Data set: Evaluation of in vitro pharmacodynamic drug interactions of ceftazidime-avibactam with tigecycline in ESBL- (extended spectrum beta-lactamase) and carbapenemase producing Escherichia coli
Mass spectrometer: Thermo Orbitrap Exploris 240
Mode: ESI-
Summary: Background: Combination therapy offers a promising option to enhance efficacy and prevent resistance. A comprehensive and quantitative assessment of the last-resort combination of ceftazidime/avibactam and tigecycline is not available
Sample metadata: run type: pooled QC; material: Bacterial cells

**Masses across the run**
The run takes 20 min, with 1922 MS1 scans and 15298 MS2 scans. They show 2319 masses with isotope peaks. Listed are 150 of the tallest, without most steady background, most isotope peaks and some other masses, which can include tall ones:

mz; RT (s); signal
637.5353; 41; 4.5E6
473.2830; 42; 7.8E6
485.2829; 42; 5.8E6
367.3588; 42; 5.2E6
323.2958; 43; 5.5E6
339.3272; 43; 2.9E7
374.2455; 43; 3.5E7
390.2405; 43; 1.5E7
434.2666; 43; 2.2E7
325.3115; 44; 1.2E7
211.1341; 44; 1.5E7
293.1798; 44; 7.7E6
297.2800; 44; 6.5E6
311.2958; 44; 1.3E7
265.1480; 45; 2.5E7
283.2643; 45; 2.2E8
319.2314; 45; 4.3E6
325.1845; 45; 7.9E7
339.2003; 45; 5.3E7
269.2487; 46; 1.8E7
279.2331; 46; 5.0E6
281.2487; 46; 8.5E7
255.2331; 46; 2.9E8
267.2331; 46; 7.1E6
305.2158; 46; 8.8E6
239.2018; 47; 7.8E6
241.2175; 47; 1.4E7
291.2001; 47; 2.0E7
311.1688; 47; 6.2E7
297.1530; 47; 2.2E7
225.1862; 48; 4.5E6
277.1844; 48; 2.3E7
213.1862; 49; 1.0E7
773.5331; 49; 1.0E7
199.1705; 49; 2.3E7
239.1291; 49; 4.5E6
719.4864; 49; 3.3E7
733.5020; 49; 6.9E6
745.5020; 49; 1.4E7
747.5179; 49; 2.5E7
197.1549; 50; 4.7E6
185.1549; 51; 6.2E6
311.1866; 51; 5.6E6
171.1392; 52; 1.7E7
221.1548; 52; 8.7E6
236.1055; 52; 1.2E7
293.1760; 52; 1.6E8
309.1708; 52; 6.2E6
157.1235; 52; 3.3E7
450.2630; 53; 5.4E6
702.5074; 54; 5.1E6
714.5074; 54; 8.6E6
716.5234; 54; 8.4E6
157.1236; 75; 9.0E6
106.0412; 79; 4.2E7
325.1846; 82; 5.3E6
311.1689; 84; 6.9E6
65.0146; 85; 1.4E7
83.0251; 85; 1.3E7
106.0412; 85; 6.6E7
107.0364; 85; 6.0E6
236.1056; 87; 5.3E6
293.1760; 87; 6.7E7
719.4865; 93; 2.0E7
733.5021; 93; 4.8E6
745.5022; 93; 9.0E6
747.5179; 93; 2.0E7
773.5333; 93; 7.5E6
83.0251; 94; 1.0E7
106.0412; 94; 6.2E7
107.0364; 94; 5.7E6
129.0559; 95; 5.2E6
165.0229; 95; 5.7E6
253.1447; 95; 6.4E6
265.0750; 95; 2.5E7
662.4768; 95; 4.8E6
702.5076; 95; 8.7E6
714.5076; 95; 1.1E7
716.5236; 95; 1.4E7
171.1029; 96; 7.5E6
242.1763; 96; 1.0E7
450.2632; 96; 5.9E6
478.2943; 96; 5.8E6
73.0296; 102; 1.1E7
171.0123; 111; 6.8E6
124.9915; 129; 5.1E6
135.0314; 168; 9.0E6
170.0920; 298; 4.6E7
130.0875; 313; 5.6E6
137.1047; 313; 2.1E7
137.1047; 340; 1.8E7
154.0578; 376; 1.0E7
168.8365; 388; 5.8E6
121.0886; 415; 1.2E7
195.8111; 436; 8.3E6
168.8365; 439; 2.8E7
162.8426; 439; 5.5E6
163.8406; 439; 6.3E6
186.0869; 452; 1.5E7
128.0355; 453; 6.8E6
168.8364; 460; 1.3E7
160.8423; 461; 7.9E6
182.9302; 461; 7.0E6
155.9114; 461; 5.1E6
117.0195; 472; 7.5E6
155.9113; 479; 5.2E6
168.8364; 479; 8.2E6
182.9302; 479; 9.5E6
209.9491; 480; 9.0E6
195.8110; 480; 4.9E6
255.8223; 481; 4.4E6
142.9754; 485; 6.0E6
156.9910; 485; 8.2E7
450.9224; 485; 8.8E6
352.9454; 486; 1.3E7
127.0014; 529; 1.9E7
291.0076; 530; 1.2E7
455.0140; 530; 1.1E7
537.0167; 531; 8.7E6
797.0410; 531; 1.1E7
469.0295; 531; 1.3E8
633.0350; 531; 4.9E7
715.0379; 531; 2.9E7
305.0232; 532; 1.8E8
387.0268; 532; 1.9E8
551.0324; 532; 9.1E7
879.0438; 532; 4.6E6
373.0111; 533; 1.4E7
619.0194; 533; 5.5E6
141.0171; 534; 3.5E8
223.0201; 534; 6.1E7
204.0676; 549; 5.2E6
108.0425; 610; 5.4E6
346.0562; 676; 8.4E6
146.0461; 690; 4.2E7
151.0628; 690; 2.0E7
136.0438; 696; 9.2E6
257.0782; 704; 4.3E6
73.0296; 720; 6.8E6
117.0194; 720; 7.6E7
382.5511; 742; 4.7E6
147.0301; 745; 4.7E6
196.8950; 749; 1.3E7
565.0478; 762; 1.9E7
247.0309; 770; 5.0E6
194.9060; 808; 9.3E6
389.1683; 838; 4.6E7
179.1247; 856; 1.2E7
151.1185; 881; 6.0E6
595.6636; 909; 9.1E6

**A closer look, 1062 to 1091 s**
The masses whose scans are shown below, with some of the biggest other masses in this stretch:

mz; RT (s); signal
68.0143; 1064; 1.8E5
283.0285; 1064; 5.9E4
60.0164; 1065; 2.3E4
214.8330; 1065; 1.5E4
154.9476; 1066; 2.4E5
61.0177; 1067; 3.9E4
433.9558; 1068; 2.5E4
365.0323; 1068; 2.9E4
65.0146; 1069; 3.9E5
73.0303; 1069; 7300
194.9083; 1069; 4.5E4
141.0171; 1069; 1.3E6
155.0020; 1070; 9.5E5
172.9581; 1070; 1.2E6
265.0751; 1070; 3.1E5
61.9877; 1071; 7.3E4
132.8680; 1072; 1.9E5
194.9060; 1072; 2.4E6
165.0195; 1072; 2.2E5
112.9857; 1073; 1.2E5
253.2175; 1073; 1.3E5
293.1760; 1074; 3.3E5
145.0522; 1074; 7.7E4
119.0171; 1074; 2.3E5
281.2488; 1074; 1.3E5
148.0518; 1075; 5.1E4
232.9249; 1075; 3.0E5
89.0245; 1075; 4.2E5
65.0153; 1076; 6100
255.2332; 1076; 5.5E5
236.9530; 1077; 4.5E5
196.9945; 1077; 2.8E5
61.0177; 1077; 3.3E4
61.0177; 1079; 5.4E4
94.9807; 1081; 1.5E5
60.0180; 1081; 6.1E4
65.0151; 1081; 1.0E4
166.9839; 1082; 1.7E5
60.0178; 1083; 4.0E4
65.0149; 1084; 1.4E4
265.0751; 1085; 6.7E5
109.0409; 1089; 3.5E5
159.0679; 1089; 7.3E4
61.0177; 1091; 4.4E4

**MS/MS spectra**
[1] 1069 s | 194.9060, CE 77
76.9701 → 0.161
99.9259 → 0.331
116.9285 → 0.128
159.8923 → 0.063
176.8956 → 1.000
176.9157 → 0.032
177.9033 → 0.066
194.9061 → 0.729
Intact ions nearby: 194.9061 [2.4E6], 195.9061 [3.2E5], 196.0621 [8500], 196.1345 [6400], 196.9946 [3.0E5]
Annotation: Reads as inorganic or metal-containing ion.

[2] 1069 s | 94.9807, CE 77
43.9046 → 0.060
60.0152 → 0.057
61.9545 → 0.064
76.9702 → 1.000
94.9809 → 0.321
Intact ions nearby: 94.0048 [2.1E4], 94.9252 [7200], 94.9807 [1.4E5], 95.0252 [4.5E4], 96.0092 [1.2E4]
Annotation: CH3O3S-; most likely CH4O3S as [M-H]-. No structure assigned. A better scan would help confirm this.
Annotated peaks: 76.9702 = CHO2S- loss of H2O | 94.9809 = CH3O3S- (precursor)
Possible structures for CH4O3S [M-H]- (probability): 29% Methanesulfonic acid, CS(=O)(=O)O | 4% C=S(=O)(O)O | 3% hydroxymethanesulfinic acid, O=S(O)CO | 64% not listed

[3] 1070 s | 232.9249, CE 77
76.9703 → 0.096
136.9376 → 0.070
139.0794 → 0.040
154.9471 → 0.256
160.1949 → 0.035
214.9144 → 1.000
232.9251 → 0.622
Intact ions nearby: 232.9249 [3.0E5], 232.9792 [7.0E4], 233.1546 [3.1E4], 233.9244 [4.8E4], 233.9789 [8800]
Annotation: Reads as inorganic or metal-containing ion.

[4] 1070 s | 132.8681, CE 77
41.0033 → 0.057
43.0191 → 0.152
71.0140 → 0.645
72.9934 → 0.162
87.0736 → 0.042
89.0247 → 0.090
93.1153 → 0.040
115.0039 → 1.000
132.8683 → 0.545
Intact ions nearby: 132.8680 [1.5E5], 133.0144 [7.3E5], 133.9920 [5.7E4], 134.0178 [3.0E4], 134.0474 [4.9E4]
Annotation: Not annotated. The spectrum may be mixed.

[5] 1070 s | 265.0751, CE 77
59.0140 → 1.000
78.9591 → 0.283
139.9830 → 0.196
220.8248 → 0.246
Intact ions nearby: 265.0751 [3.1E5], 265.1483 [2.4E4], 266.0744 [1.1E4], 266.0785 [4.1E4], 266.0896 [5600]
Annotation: The ion is C10H17O6S-. A better scan would help confirm this.
Annotated peaks: 59.0140 = C2H3O2-

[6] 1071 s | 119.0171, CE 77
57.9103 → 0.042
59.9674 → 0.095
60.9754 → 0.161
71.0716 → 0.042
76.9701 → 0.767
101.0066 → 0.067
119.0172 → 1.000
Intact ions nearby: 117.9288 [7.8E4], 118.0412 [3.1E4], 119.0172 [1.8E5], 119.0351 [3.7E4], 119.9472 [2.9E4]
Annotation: Ion formula probably C4H7O2S-.
Annotated peaks: 60.9754 = CHOS- loss of C3H6O | 76.9701 = CHO2S- loss of C3H6 | 101.0066 = C4H5OS- loss of H2O | 119.0172 = C4H7O2S- (precursor)

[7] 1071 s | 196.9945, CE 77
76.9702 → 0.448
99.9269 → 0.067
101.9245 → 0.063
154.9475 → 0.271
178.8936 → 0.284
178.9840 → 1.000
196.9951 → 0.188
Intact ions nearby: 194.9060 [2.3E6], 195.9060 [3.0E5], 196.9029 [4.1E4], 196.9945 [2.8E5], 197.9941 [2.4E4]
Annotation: Reads as inorganic or metal-containing ion.

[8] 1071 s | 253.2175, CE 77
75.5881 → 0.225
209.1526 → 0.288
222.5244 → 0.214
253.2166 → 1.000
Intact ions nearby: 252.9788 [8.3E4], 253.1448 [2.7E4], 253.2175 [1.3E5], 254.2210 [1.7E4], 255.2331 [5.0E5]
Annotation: The ion is C16H29O2-. A better scan would help confirm this.

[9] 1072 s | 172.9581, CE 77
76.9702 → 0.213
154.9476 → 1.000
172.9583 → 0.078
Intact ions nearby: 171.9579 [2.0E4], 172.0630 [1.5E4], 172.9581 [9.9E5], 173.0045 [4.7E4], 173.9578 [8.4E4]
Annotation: Ion formula probably C2H5O5S2-. A better scan would help confirm this.
Annotated peaks: 76.9702 = CHO2S- loss of CH4O3S | 154.9476 = C2H3O4S2- loss of H2O | 172.9583 = C2H5O5S2- (precursor)

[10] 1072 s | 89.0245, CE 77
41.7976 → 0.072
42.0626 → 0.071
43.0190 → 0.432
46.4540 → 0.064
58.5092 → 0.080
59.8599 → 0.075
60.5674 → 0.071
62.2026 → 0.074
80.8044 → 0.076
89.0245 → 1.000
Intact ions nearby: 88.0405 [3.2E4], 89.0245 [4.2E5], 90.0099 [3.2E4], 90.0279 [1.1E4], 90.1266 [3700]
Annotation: The ion is C3H5O3-. A better scan would help confirm this.

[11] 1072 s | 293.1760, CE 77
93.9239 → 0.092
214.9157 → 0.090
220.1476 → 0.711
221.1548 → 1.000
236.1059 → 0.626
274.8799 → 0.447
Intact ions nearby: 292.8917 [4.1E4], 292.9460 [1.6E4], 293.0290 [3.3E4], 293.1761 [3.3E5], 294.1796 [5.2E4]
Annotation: Candidate ion formulas, none certain: C17H25O4- 0.86.

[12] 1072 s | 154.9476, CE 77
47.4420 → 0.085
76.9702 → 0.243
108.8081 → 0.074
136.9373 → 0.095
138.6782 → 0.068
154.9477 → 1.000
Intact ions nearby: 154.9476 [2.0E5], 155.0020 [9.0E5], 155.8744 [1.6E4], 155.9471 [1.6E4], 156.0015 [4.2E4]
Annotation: Ion formula probably C2H3O4S2-. A better scan would help confirm this. The spectrum may be mixed.
Annotated peaks: 76.9702 = CHO2S- loss of CH2O2S | 136.9373 = C2HO3S2- loss of H2O | 154.9477 = C2H3O4S2- (precursor)

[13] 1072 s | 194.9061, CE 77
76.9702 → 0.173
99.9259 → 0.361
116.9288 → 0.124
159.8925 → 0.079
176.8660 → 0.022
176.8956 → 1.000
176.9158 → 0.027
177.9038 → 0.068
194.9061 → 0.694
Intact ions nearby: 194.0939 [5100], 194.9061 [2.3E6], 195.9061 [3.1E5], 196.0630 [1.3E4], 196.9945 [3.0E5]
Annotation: Reads as inorganic or metal-containing ion.

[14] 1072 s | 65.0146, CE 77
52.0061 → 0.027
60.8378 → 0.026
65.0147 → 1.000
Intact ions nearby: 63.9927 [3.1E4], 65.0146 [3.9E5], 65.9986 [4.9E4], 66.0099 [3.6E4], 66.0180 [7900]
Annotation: C3HN2-; most likely C3H2N2 as [M-H]-. No structure assigned. Likely class: Organonitrogen compounds. A better scan would help confirm this.
Annotated peaks: 52.0061 = C2N2-• | 65.0147 = C3HN2- (precursor)
Possible structures for C3H2N2 [M-H]- (probability): 39% Malononitrile, N#CCC#N | 61% not listed

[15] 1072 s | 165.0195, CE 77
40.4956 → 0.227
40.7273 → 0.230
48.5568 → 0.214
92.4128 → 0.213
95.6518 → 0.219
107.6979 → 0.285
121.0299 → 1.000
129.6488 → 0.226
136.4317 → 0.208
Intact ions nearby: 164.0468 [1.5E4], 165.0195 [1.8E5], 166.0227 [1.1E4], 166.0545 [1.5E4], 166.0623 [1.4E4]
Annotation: The ion is C8H5O4-. A better scan would help confirm this. Some main peaks are unassigned, so the spectrum may be mixed.

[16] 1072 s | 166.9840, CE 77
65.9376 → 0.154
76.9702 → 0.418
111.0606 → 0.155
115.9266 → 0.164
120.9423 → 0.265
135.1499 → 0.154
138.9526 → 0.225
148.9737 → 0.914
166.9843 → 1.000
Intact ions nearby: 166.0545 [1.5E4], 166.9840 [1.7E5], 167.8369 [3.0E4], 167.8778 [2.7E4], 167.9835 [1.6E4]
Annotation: Reads as inorganic or metal-containing ion.

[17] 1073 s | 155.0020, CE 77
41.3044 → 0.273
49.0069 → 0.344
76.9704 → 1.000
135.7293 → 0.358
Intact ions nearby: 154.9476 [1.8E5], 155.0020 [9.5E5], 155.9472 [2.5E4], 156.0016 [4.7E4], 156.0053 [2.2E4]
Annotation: The ion is C3H7O5S-. A better scan would help confirm this.
Annotated peaks: 76.9704 = CHO2S- loss of C2H6O3
Possible structures for C3H8O5S [M-H]- (probability): 12% methyl 2,2-dihydroxyethanesulfonate, COS(=O)(=O)CC(O)O | 4% 2-hydroxypropan-2-yl hydrogen sulfate, CC(C)(O)OS(=O)(=O)O | 3% 2,3-dihydroxypropyl hydrogen sulfite, O=S(O)OCC(O)CO | 81% not listed

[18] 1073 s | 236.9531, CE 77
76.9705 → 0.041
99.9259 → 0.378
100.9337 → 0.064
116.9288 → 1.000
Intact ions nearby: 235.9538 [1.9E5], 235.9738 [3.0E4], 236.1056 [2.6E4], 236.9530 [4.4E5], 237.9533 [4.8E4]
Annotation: Reads as inorganic or metal-containing ion. A better scan would help confirm this.

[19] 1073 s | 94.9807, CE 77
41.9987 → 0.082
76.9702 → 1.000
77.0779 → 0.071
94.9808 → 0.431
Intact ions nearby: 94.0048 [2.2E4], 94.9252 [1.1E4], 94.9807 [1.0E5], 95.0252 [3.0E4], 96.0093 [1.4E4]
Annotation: Ion formula probably CH3O3S-.
Annotated peaks: 76.9702 = CHO2S- loss of H2O | 94.9808 = CH3O3S- (precursor)

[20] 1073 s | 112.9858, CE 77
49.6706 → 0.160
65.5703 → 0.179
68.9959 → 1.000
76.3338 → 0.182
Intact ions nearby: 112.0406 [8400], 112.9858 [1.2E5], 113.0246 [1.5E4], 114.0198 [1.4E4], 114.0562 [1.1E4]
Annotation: C2F3O2-; most likely C2HF3O2 as [M-H]-. No structure assigned. A better scan would help confirm this.
Annotated peaks: 68.9959 = CF3- loss of CO2
Possible structures for C2HF3O2 [M-H]- (probability): 48% Trifluoroacetic acid, O=C(O)C(F)(F)F | 9% 2,2-difluoro-2-hydroxyacetyl fluoride, O=C(F)C(O)(F)F | 4% 3,3,4-trifluorodioxetane, FC1OOC1(F)F | 39% not listed

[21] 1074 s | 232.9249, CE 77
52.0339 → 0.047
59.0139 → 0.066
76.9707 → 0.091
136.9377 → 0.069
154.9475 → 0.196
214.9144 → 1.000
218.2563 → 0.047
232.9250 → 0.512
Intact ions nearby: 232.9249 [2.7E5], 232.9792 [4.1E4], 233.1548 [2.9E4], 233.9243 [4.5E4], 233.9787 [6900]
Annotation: Reads as inorganic or metal-containing ion.

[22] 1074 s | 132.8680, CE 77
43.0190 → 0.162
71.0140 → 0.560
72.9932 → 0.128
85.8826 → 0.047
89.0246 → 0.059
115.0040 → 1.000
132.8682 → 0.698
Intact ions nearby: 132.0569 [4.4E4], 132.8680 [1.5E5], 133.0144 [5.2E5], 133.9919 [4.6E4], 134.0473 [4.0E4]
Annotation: No annotation. The spectrum may be mixed.

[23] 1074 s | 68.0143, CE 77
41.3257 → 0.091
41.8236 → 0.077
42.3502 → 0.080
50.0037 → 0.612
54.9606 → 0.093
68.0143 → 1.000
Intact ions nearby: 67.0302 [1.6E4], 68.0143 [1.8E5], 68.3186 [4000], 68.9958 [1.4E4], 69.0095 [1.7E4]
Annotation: C3H2NO-; most likely C3H3NO as [M-H]-. No structure assigned.
Annotated peaks: 50.0037 = C3N- loss of H2O | 68.0143 = C3H2NO- (precursor)

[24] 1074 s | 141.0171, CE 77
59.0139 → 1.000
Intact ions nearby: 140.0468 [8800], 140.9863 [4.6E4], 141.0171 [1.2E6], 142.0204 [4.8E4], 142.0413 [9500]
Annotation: Ion formula probably C4H6NaO4-. Another ion of the same compound would help confirm this.
Annotated peaks: 59.0139 = C2H3O2- loss of C2H3NaO2

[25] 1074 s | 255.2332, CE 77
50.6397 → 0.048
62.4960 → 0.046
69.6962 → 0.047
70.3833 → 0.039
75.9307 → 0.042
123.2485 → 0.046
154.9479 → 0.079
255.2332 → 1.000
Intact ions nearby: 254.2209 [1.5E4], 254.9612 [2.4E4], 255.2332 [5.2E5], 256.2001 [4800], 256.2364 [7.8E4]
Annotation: The ion is C16H31O2-. A better scan would help confirm this.

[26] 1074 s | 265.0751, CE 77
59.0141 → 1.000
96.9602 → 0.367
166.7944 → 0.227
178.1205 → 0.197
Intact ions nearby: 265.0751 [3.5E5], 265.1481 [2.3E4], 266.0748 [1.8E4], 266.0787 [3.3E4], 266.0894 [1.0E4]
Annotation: Ion formula probably C10H17O6S-.
Annotated peaks: 59.0141 = C2H3O2- | 96.9602 = HO4S-

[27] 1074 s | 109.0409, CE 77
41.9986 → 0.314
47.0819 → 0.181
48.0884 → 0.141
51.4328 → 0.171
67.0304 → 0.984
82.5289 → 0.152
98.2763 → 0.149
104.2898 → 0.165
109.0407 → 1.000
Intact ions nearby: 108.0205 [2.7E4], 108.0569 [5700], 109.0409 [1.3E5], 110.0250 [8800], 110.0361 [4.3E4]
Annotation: C5H5N2O-; most likely C5H6N2O as [M-H]-. No structure assigned.
Annotated peaks: 41.9986 = CNO- loss of C4H5N | 67.0304 = C3H3N2- loss of C2H2O | 109.0407 = C5H5N2O- (precursor)
Possible structures for C5H6N2O [M-H]- (probability): 16% 1-Acetylimidazole, CC(=O)n1ccnc1 | 12% 1-(1H-imidazol-5-yl)ethanone, CC(=O)c1cnc[nH]1 | 7% 1-(1H-imidazol-2-yl)ethanone, CC(=O)c1ncc[nH]1 | 4% 1-(1H-pyrazol-5-yl)ethanone, CC(=O)c1ccn[nH]1 | 61% not listed

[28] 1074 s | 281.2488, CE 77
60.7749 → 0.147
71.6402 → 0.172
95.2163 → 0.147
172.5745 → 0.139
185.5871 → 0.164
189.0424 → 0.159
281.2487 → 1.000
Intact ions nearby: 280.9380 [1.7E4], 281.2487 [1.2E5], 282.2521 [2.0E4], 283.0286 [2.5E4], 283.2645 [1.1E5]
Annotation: The ion is C18H33O2-. A better scan would help confirm this.

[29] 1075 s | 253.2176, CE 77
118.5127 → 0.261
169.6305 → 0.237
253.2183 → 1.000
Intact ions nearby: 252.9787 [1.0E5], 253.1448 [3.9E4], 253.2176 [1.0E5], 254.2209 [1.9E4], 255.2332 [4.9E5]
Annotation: The ion is C16H29O2-. A better scan would help confirm this. The spectrum may be mixed.

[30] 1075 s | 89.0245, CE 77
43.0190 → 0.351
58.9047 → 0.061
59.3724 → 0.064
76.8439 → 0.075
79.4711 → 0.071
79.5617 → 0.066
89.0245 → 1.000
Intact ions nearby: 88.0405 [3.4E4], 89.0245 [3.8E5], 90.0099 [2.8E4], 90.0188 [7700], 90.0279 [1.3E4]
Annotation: The ion is C3H5O3-. A better scan would help confirm this.
Annotated peaks: 43.0190 = C2H3O- loss of CH2O2 | 89.0245 = C3H5O3- (precursor)

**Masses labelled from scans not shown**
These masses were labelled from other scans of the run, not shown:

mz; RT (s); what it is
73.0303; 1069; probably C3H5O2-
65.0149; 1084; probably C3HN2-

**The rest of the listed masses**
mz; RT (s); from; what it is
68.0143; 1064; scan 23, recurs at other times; probably C3H3NO [M-H]- (perhaps background, or a peak's tail)
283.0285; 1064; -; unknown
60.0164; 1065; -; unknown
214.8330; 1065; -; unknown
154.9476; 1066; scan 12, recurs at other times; tentatively C2H3O4S2- (the spectrum may be mixed) (perhaps background, or a peak's tail)
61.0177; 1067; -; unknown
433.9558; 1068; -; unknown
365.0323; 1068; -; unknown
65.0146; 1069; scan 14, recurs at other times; probably C3H2N2 [M-H]- (perhaps background, or a peak's tail)
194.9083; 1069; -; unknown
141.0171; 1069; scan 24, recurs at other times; tentatively C4H6NaO4- (perhaps background, or a peak's tail)
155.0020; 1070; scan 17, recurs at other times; probably C3H7O5S- (perhaps background, or a peak's tail)
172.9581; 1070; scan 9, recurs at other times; tentatively C2H5O5S2- (perhaps background, or a peak's tail)
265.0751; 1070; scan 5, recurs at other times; probably C10H17O6S- (perhaps background, or a peak's tail)
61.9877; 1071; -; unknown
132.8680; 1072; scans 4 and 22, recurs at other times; unknown (perhaps background, or a peak's tail)
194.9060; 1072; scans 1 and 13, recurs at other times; probably an inorganic or metal-containing ion (perhaps background, or a peak's tail)
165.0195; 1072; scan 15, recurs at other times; probably C8H5O4- (the spectrum may be mixed) (perhaps background, or a peak's tail)
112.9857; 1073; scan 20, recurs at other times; probably C2HF3O2 [M-H]- (perhaps background, or a peak's tail)
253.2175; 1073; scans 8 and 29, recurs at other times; probably C16H29O2- (perhaps background, or a peak's tail)
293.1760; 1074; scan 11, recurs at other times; unknown (perhaps background, or a peak's tail)
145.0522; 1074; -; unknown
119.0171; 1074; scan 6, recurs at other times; tentatively C4H7O2S- (perhaps background, or a peak's tail)
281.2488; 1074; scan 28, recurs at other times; probably C18H33O2- (perhaps background, or a peak's tail)
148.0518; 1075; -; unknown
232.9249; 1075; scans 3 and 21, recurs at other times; probably an inorganic or metal-containing ion (perhaps background, or a peak's tail)
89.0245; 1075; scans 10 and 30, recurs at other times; probably C3H5O3- (perhaps background, or a peak's tail)
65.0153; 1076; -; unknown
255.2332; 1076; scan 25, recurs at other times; probably C16H31O2- (perhaps background, or a peak's tail)
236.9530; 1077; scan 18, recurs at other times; probably an inorganic or metal-containing ion (perhaps background, or a peak's tail)
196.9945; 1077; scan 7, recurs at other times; probably an inorganic or metal-containing ion (perhaps background, or a peak's tail)
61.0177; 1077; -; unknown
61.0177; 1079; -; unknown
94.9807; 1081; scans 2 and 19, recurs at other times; probably CH4O3S [M-H]- (perhaps background, or a peak's tail)
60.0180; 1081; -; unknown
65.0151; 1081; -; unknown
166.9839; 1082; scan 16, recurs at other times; probably an inorganic or metal-containing ion (perhaps background, or a peak's tail)
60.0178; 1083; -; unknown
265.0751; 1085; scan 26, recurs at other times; tentatively C10H17O6S- (perhaps background, or a peak's tail)
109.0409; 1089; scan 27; probably C5H6N2O [M-H]-
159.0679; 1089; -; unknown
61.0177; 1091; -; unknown